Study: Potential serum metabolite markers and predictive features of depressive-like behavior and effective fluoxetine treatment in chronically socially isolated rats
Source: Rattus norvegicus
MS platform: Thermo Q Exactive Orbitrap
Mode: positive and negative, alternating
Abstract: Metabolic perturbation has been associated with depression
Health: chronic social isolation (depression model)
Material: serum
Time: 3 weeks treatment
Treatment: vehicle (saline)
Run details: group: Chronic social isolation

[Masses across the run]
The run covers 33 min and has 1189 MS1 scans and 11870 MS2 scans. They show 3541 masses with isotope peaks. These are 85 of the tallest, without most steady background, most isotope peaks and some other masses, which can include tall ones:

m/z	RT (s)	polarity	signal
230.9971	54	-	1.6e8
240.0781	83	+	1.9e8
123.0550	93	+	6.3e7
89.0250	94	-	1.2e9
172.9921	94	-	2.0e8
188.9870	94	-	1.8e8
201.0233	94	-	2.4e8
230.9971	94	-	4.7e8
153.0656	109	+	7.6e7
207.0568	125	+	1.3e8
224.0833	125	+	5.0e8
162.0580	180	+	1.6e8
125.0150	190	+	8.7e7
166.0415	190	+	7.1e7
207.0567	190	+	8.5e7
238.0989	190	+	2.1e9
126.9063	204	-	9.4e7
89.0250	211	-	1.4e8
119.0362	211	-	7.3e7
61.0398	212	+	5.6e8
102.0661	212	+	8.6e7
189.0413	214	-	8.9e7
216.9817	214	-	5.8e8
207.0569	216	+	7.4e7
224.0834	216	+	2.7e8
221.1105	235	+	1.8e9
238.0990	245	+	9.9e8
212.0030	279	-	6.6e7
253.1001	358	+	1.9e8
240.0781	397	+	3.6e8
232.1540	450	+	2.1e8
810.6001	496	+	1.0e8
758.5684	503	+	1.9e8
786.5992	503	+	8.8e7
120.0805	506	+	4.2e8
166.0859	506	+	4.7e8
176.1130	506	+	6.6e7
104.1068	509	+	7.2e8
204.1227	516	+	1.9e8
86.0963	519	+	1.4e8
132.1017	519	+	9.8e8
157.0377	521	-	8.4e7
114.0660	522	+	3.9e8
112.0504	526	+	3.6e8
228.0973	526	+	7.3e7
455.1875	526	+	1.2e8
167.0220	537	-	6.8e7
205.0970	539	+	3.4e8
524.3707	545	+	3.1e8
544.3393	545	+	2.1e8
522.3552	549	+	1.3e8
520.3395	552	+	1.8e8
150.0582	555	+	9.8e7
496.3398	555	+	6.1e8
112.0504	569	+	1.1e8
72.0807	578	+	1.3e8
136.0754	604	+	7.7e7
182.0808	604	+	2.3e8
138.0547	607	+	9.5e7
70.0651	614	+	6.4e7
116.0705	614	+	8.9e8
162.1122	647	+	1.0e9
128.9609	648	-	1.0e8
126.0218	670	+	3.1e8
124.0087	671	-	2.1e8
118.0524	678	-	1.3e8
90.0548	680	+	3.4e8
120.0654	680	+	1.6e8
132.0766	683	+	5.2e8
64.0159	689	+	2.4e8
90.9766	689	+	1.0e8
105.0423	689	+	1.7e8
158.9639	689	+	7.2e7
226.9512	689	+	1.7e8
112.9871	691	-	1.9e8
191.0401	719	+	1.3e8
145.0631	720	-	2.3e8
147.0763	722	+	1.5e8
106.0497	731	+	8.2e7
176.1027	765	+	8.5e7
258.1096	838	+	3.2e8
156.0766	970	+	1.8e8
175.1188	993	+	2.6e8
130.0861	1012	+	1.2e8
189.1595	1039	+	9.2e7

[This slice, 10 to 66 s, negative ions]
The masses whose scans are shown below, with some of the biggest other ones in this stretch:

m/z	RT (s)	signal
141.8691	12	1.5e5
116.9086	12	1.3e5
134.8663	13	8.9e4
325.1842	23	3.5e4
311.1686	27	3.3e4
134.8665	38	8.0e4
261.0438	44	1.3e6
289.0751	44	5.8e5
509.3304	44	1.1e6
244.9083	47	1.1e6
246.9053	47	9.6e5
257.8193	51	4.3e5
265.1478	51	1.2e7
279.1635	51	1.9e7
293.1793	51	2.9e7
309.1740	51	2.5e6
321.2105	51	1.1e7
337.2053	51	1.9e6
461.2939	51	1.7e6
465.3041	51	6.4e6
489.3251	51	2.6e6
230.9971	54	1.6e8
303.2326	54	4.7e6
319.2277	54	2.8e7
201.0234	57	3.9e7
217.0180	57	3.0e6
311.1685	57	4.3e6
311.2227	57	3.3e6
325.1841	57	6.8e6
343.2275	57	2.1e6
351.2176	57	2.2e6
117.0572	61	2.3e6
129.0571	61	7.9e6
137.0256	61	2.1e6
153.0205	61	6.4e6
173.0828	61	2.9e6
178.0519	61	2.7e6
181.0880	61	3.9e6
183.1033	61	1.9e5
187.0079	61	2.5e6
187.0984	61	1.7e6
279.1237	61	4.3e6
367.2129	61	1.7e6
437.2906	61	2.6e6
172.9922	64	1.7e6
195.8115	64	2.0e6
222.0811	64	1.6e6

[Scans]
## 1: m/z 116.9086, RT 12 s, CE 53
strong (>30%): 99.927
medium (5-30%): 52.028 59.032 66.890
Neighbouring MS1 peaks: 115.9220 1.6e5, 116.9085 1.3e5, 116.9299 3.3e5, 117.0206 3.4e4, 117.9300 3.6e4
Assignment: Likely inorganic or metal-containing ion. Confidence 0.65. The spectrum may be mixed.

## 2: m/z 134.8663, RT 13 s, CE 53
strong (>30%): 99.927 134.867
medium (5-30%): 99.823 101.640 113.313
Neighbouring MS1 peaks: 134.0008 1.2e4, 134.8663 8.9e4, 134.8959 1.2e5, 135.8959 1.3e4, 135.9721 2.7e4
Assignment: Likely inorganic or metal-containing ion. This scan alone may not settle the call. Confidence 0.78. The spectrum may be mixed.

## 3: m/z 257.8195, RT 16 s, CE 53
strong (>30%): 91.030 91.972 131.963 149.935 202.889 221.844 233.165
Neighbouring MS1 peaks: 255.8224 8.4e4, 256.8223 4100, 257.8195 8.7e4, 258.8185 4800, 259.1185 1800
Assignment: Likely inorganic or metal-containing ion. Confidence 0.65.

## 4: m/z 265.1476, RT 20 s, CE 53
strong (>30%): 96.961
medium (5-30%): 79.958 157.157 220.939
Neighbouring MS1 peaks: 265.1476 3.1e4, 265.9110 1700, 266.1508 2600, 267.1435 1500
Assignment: Likely formula C12H26O4S ([M-H]-, ion C12H25O4S-). Confidence 0.83. Class: Organic sulfuric acids and derivatives.
Peak assignments: 96.961 = HO4S-

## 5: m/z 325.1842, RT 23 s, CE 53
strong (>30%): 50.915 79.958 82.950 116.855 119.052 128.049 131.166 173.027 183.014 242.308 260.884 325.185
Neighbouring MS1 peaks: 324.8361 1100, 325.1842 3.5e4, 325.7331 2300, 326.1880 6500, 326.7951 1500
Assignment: Best ion formula, uncertain: C18H29O3S-. This scan alone may not settle the call.

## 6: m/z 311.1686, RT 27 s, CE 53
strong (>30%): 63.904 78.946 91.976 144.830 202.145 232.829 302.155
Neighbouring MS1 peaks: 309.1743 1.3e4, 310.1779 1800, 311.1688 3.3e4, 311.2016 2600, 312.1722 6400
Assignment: Best ion formula, uncertain: C17H27O3S-. This scan alone may not settle the call. Much of the strong signal is not assigned to this ion.

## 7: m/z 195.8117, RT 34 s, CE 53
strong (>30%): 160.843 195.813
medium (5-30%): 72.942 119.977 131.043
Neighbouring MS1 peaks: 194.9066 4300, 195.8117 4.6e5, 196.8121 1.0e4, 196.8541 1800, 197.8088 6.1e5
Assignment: Likely inorganic or metal-containing ion. Confidence 0.65.

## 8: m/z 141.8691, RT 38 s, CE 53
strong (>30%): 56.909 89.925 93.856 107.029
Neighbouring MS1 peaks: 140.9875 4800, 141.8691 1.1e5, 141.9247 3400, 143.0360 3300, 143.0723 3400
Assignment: Likely inorganic or metal-containing ion. Confidence 0.65.

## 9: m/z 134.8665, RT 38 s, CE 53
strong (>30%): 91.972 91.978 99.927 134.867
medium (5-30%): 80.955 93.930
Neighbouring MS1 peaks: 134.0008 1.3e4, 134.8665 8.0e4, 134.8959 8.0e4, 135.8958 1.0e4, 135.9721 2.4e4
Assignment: Likely inorganic or metal-containing ion. Confidence 0.65. The spectrum may be mixed.

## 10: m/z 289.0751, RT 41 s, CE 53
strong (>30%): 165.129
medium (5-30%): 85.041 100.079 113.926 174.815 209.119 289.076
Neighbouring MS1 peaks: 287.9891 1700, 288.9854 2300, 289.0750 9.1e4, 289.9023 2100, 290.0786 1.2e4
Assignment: Best ion formula, uncertain: C12H17O6S-. This scan alone may not settle the call. Confidence 0.76.
Peak assignments: 165.129 = C11H17O- | 209.119 = C12H17O3- (loss of SO3) | 289.076 = precursor

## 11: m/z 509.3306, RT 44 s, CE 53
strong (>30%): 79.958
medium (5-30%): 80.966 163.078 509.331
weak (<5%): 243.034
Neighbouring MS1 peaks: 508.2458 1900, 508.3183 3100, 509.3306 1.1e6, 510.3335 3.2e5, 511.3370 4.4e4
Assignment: Likely formula C29H50O5S ([M-H]-, ion C29H49O5S-). Confidence 0.87. Class: Prenol lipids.
Ranked candidates for C29H50O5S [M-H]-: Cc1c(C)c2c(c(C)c1OS(=O)(=O)O)CCC(C)(CCCC(C)CCCC(C)CCCC(C)C)O2 (in silico): 21% | not listed: 79%
Peak assignments: 80.966 = HO3S- | 163.078 = C10H11O2- | 509.331 = precursor

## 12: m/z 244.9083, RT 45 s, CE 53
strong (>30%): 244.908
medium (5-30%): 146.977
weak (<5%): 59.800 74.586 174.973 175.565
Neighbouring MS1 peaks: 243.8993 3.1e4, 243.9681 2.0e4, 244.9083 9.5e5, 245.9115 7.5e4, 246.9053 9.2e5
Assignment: Likely inorganic or metal-containing ion. This scan alone may not settle the call. Confidence 0.78.

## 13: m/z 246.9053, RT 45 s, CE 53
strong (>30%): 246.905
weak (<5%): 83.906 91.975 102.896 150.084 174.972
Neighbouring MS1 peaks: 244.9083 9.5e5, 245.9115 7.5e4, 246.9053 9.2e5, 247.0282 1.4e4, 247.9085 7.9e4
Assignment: Likely inorganic or metal-containing ion. Confidence 0.65.

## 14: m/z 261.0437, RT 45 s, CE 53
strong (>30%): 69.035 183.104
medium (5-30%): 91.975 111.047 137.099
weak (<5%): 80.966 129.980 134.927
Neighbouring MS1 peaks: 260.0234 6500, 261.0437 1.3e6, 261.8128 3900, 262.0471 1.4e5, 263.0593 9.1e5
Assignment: Best ion formula, uncertain: C10H13O6S-. This scan alone may not settle the call. Much of the strong signal is not assigned to this ion.

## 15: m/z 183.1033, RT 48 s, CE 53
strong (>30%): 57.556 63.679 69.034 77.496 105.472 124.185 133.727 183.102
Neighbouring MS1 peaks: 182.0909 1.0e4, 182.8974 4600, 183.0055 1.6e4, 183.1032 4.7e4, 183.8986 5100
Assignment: Best ion formula, uncertain: C10H15O3-. This scan alone may not settle the call. Much of the strong signal is not assigned to this ion.

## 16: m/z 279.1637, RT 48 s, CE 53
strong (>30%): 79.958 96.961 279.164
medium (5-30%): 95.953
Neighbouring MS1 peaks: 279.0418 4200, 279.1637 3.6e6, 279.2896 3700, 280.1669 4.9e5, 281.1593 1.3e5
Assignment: Reads as calcium adduct ion (CaC15H27O2-). Confidence 0.83.

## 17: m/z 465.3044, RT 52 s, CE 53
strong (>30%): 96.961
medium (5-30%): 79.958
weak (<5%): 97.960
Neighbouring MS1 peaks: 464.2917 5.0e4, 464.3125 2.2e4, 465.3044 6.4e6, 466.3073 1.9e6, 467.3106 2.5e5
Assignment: [M-H]- of C27H46O4S; best candidate, uncertain: cholesterol sulfate, CC(C)CCCC(C)C1CCC2C3CC=C4CC(OS(=O)(=O)O)CCC4(C)C3CCC12C. Confidence 0.52. Class: Steroids and steroid derivatives.
Ranked candidates for C27H46O4S [M-H]-: cholesterol sulfate, CC(C)CCCC(C)C1CCC2C3CC=C4CC(OS(=O)(=O)O)CCC4(C)C3CCC12C: 52% | not listed: 48%
Peak assignments: 96.961 = HO4S-

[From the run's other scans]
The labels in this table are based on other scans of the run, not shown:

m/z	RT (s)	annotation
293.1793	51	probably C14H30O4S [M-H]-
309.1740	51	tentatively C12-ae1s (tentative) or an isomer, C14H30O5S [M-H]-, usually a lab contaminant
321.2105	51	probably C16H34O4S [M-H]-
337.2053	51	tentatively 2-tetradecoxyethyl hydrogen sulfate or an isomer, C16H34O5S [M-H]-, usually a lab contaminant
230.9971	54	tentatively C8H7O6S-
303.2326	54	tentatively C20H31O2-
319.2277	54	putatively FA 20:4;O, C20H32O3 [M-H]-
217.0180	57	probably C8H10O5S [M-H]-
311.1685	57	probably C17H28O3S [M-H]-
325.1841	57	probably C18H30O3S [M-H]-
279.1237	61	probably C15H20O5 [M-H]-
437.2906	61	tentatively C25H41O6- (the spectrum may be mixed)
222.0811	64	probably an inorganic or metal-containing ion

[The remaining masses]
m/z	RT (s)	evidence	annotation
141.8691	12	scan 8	probably an inorganic or metal-containing ion
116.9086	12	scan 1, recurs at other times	probably an inorganic or metal-containing ion (perhaps background, or a peak's tail)
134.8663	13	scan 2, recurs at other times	probably an inorganic or metal-containing ion (perhaps background, or a peak's tail)
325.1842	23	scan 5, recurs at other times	tentatively C18H29O3S- (perhaps background, or a peak's tail)
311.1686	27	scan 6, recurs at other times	tentatively C17H27O3S- (the spectrum may be mixed) (perhaps background, or a peak's tail)
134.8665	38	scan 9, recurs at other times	probably an inorganic or metal-containing ion (perhaps background, or a peak's tail)
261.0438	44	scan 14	tentatively C10H13O6S- (the spectrum may be mixed)
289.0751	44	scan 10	tentatively C12H17O6S-
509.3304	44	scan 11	probably C29H50O5S [M-H]-
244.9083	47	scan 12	probably an inorganic or metal-containing ion
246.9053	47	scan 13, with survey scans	probably an isotope peak of 244.9083
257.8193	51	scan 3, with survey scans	probably an isotope peak of 255.8223
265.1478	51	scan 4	probably C12H26O4S [M-H]-
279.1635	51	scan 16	probably a calcium adduct ion
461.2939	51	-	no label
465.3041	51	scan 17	tentatively cholesterol sulfate, C27H46O4S [M-H]-
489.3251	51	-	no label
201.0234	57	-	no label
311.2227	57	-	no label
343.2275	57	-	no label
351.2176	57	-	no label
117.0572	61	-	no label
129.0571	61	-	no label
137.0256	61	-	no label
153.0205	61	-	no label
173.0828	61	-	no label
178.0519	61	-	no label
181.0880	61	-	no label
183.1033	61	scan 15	tentatively C10H15O3- (the spectrum may be mixed)
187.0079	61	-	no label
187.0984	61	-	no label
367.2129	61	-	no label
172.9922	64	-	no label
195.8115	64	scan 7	probably an inorganic or metal-containing ion